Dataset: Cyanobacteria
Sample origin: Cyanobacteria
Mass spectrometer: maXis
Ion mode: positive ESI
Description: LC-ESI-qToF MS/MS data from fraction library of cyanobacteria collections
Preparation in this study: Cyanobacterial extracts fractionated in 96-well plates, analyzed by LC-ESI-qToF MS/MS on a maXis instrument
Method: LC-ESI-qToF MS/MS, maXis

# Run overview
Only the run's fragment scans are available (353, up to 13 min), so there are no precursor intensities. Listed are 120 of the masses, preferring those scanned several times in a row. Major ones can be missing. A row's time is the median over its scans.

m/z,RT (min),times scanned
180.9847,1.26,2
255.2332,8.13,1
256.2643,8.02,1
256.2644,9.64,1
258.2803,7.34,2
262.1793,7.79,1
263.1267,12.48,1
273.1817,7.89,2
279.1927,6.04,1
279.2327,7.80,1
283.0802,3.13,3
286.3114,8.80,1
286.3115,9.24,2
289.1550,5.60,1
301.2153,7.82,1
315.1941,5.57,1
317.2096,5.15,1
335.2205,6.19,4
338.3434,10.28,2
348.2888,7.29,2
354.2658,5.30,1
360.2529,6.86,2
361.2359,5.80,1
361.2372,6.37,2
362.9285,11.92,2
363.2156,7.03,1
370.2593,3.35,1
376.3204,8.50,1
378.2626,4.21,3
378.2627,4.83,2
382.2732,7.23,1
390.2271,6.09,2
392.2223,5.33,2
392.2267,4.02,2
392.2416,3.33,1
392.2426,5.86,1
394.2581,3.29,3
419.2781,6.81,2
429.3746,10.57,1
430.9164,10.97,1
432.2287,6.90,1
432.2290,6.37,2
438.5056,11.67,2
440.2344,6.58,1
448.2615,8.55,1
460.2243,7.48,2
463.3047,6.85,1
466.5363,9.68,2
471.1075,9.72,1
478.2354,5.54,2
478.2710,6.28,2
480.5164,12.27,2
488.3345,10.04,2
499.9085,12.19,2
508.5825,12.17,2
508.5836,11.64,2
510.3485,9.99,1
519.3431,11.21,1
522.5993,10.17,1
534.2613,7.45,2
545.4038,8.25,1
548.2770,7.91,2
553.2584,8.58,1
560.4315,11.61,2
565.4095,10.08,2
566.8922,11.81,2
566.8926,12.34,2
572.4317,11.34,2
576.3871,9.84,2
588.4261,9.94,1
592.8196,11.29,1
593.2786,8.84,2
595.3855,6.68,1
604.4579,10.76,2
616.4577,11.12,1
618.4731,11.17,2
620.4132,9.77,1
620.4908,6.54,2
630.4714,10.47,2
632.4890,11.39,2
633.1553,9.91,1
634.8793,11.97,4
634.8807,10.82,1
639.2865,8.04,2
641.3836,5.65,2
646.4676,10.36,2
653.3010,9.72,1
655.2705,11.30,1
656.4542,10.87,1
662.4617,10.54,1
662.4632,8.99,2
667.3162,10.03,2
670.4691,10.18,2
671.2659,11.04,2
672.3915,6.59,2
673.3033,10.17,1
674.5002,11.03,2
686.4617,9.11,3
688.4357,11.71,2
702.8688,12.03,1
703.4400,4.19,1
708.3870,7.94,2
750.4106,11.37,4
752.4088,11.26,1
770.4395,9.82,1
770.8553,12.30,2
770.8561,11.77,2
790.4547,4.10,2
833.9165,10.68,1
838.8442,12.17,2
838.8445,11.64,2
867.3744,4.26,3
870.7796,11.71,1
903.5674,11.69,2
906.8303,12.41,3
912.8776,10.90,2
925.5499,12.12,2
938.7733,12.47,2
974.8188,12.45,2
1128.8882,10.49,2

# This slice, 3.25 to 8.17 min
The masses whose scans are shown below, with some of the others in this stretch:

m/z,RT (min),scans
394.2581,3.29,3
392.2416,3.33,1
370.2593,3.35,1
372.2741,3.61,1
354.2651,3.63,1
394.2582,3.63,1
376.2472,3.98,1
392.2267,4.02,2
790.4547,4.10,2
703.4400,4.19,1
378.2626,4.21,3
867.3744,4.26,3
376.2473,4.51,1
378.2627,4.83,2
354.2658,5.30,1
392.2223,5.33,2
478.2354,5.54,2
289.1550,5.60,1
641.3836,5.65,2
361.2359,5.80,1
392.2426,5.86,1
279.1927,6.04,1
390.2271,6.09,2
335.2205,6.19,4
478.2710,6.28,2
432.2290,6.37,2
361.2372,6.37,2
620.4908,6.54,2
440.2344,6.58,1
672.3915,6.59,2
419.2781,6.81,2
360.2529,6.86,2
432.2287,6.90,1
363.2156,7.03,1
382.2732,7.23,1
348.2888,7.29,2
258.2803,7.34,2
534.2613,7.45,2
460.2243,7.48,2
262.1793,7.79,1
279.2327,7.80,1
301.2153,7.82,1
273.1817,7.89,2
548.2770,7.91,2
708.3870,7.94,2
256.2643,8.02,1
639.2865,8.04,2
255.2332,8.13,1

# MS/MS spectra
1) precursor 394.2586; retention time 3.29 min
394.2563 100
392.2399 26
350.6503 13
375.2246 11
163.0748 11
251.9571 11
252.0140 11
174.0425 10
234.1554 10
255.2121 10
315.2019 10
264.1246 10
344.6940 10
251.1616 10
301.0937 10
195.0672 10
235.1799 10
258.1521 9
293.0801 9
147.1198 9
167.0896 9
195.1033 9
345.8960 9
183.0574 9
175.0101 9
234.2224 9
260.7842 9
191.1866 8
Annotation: Ion formula probably C20H37NNaO5+. Another ion of the same compound would help confirm this.

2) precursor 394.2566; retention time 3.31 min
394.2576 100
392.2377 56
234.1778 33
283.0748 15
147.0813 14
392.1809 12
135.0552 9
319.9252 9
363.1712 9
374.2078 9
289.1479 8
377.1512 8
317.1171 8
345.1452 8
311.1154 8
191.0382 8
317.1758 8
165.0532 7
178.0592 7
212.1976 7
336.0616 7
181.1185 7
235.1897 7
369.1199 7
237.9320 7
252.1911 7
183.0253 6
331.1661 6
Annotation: Ion formula probably C20H37NNaO5+. Another ion of the same compound would help confirm this.

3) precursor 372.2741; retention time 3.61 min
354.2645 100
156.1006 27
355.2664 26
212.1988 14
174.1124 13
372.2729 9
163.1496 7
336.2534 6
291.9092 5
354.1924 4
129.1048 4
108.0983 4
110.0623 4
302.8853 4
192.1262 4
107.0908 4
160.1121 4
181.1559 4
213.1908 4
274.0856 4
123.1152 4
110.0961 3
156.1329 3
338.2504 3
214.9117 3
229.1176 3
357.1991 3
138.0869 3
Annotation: Ion formula probably C20H38NO5+. Estimated probability 0.84.
Assigned peaks: 372.2729 C20H38NO5+ precursor; 354.2645 C20H36NO4+ (loss of H2O); 336.2534 C20H34NO3+ (loss of 2 H2O); 212.1988 C13H26NO+ (loss of C7H12O4); 174.1124 C8H16NO3+ (loss of C12H22O2); 163.1496 C12H19+; 156.1006 C8H14NO2+

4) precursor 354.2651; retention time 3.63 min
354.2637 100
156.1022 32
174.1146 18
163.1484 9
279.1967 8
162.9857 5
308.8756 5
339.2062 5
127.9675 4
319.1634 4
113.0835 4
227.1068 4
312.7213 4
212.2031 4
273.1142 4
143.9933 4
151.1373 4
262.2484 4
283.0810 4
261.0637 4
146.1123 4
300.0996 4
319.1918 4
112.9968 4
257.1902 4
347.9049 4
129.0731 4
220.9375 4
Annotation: Ion formula probably C20H36NO4+.

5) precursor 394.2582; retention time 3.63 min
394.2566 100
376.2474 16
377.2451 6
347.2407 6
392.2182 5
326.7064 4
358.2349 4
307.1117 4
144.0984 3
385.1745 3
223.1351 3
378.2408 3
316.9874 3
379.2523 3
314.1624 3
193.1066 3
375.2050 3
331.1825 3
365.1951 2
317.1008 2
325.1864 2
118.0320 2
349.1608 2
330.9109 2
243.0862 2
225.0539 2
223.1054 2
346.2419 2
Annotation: Ion formula probably C20H37NNaO5+. Another ion of the same compound would help confirm this.

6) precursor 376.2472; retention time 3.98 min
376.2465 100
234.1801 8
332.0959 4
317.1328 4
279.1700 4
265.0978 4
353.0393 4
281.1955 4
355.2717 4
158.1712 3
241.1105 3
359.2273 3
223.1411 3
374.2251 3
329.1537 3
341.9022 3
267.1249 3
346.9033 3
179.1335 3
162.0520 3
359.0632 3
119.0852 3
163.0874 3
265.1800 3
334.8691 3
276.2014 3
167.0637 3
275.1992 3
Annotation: Ion formula probably C20H35NNaO4+. Another ion of the same compound would help confirm this.

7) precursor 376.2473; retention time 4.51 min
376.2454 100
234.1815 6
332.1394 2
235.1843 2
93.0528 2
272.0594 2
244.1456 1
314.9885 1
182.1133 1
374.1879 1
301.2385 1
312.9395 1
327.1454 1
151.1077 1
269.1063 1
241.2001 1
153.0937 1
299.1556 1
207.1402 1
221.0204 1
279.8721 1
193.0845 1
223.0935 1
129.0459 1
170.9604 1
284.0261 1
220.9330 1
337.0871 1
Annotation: Ion formula probably C20H35NNaO4+. Another ion of the same compound would help confirm this.

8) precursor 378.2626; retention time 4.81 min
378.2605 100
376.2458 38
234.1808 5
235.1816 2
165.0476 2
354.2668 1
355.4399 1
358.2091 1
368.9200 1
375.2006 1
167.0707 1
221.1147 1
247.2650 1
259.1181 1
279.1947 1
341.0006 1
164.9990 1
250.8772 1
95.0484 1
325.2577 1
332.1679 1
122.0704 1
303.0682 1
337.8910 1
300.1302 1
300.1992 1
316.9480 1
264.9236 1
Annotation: Ion formula probably C20H37NNaO4+.

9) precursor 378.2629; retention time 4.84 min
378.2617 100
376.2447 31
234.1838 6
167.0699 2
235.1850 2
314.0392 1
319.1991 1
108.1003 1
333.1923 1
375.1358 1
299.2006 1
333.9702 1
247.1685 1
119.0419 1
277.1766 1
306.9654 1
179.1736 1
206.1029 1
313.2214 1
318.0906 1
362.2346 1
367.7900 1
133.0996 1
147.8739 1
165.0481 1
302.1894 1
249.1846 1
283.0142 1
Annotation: Ion formula probably C20H37NNaO4+.

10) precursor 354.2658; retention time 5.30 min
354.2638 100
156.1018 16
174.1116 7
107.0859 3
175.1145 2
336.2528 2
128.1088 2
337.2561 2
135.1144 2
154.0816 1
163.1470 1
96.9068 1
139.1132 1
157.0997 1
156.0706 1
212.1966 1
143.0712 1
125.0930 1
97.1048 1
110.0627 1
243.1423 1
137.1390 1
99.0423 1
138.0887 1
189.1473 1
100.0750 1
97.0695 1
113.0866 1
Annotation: Composition C20H36NO4+; not identified further. Estimated probability 0.94.
Assigned peaks: 354.2638 C20H36NO4+ precursor; 336.2528 C20H34NO3+ (loss of H2O); 189.1473 C10H21O3+ (loss of C10H15NO); 174.1116 C8H16NO3+ (loss of C12H20O); 163.1470 C12H19+ (loss of C8H17NO4); 157.0997 C12H13+; 156.1018 C8H14NO2+ (loss of C12H22O2); 143.0712 C7H11O3+; 139.1132 C9H15O+; 128.1088 C7H14NO+; 107.0859 C8H11+; 100.0750 C5H10NO+; 99.0423 C5H7O2+

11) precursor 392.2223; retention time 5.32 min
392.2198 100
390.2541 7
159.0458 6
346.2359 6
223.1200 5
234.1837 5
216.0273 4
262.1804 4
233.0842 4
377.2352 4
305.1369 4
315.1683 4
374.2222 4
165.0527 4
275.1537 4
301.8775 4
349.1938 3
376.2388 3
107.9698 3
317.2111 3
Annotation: Ion formula probably C20H35KNO4+. Another ion of the same compound would help confirm this.

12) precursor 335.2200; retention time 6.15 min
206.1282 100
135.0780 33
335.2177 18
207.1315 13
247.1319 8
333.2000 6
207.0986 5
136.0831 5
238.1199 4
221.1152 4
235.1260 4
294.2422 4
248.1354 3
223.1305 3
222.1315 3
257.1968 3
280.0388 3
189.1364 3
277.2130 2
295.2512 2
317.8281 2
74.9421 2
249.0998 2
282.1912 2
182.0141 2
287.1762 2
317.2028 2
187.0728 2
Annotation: C18H32NaO4+; most likely C18H32O4 as [M+Na]+. No structure assigned. Estimated probability 0.74.
Assigned peaks: 335.2177 C18H32NaO4+ precursor; 247.1319 C13H20NaO3+ (loss of C5H12O); 207.0986 C10H16NaO3+ (loss of C8H16O); 135.0780 C7H12NaO+

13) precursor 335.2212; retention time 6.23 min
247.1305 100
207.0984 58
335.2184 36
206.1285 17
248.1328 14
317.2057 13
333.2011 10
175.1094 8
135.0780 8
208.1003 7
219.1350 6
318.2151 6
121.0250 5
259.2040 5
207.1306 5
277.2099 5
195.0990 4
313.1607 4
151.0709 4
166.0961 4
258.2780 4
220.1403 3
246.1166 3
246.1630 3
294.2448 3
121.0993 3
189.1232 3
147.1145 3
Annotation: C18H32NaO4+; most likely C18H32O4 as [M+Na]+. No structure assigned. Estimated probability 0.95.
Assigned peaks: 335.2184 C18H32NaO4+ precursor; 317.2057 C18H30NaO3+ (loss of H2O); 247.1305 C13H20NaO3+ (loss of C5H12O); 219.1350 C12H20NaO2+ (loss of C6H12O2); 207.0984 C10H16NaO3+ (loss of C8H16O); 195.0990 C9H16NaO3+ (loss of C9H16O); 175.1094 C10H16NaO+ (loss of C8H16O3); 135.0780 C7H12NaO+; 121.0250 C5H6NaO2+

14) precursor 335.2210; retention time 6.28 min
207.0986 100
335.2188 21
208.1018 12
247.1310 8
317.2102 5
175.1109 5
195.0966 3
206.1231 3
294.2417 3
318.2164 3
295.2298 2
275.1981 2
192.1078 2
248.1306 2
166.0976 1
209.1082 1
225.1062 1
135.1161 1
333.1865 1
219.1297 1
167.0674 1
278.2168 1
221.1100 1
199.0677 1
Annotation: C18H32NaO4+; most likely C18H32O4 as [M+Na]+. No structure assigned. Estimated probability 0.95.
Assigned peaks: 335.2188 C18H32NaO4+ precursor; 317.2102 C18H30NaO3+ (loss of H2O); 247.1310 C13H20NaO3+ (loss of C5H12O); 207.0986 C10H16NaO3+ (loss of C8H16O)

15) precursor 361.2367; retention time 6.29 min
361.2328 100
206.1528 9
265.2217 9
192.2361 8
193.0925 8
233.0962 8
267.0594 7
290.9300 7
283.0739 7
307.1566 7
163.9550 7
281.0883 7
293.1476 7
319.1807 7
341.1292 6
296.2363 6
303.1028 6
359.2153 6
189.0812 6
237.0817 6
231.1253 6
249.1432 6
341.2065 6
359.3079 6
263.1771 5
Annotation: Ion formula probably C22H33O4+. A better scan would help confirm this.

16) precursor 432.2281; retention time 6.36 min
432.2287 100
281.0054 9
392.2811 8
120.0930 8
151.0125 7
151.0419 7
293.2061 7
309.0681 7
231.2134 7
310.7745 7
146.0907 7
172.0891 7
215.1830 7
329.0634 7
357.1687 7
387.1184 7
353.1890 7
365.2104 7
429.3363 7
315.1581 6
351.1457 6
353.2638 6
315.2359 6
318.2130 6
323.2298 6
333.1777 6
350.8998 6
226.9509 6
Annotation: Ion formula probably C23H36ClNNaO3+. Another ion of the same compound would help confirm this.

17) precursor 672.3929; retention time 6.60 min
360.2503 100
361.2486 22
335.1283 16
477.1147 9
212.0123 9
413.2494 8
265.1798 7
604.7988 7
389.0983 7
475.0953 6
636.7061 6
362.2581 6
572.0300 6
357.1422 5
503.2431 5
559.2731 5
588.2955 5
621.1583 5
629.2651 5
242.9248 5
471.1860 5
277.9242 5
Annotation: Ion formula probably C36H54N3O9+. A better scan would help confirm this. Estimated probability 0.53.
Candidates for C36H53N3O9 [M+H]+, with the chance of each: palmyramide A, CCCC1OC(=O)C(C(C)C)N=C(O)C(C(C)C)N(C)C(=O)C2CCCN2C(=O)C(Cc2ccccc2)OC(=O)C(C)OC(=O)C1(C)C: 28%; something else: 72%
Assigned peaks: 588.2955 C30H42N3O9+ (loss of C6H12); 503.2431 C26H35N2O8+ (loss of C10H19NO); 389.0983 C18H17N2O8+; 362.2581 C24H32N3+; 335.1283 C21H19O4+; 265.1798 C16H25O3+

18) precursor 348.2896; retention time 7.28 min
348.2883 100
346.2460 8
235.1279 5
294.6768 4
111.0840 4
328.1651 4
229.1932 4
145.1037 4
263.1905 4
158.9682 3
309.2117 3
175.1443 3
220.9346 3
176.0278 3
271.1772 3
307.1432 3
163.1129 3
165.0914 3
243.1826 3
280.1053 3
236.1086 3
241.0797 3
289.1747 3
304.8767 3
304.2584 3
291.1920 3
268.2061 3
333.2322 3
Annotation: Ion formula probably C20H39NNaO2+. Another ion of the same compound would help confirm this.

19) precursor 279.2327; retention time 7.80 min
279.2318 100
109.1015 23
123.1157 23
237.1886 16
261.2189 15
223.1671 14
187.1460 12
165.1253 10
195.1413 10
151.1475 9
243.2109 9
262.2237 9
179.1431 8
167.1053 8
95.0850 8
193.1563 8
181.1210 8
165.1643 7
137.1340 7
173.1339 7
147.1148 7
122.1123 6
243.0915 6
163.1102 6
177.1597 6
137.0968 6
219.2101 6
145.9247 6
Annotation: Composition C18H31O2+; not identified further. Estimated probability 0.99.
Assigned peaks: 279.2318 C18H31O2+ precursor; 261.2189 C18H29O+ (loss of H2O); 243.2109 C18H27+ (loss of 2 H2O); 223.1671 C14H23O2+ (loss of C4H8); 219.2101 C16H27+ (loss of C2H4O2); 193.1563 C13H21O+ (loss of C5H10O); 181.1210 C11H17O2+ (loss of C7H14); 179.1431 C12H19O+ (loss of C6H12O); 167.1053 C10H15O2+ (loss of C8H16); 165.1643 C12H21+ (loss of C6H10O2); 165.1253 C11H17O+ (loss of C7H14O); 163.1102 C11H15O+ (loss of C7H16O); 151.1475 C11H19+ (loss of C7H12O2); 137.1340 C10H17+ (loss of C8H14O2); 137.0968 C9H13O+ (loss of C9H18O); 123.1157 C9H15+ (loss of C9H16O2); 109.1015 C8H13+ (loss of C10H18O2); 95.0850 C7H11+ (loss of C11H20O2)

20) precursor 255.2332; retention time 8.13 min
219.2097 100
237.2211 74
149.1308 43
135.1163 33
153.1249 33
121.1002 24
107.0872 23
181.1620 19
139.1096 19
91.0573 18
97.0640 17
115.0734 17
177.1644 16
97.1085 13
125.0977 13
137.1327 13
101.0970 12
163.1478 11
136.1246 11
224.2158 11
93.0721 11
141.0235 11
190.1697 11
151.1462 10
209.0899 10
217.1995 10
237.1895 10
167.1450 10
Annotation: Composition C16H31O2+; not identified further. Estimated probability 0.99.
Assigned peaks: 237.2211 C16H29O+ (loss of H2O); 219.2097 C16H27+ (loss of 2 H2O); 177.1644 C13H21+; 151.1462 C11H19+ (loss of C5H12O2); 137.1327 C10H17+ (loss of C6H14O2); 135.1163 C10H15+; 125.0977 C8H13O+ (loss of C8H18O); 121.1002 C9H13+; 115.0734 C6H11O2+ (loss of C10H20); 107.0872 C8H11+; 101.0970 C6H13O+ (loss of C10H18O); 97.0640 C6H9O+ (loss of C10H22O)

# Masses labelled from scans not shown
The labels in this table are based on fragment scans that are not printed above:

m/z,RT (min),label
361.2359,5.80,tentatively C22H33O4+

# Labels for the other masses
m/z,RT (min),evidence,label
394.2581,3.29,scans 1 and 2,tentatively C20H37NNaO5+
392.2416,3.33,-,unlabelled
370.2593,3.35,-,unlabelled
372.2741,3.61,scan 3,tentatively C20H38NO5+
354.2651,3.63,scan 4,tentatively C20H36NO4+
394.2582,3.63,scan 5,tentatively C20H37NNaO5+
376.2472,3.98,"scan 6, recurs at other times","tentatively C20H35NNaO4+ (perhaps background, or a peak's tail)"
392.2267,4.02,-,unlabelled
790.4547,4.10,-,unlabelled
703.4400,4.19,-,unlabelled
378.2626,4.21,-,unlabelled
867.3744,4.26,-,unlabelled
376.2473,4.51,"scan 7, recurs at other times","tentatively C20H35NNaO4+ (perhaps background, or a peak's tail)"
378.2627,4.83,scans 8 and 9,tentatively C20H37NNaO4+
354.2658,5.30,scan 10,C20H36NO4+
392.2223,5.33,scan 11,tentatively C20H35KNO4+
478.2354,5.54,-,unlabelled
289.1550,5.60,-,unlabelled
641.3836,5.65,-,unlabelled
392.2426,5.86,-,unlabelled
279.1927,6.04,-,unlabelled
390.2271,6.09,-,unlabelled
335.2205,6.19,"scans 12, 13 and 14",probably C18H32O4 [M+Na]+
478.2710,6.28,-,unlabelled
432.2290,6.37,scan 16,tentatively C23H36ClNNaO3+
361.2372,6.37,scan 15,tentatively C22H33O4+
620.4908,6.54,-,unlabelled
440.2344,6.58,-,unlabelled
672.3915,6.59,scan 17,tentatively C36H54N3O9+
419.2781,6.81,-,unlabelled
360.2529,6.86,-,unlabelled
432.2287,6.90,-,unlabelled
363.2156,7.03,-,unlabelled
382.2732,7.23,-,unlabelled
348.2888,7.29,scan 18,tentatively C20H39NNaO2+
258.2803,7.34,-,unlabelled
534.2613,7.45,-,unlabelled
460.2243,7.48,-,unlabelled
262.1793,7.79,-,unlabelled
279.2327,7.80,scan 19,C18H31O2+
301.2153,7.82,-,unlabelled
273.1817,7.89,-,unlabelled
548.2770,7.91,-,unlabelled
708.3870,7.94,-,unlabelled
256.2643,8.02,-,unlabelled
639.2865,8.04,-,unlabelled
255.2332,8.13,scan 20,C16H31O2+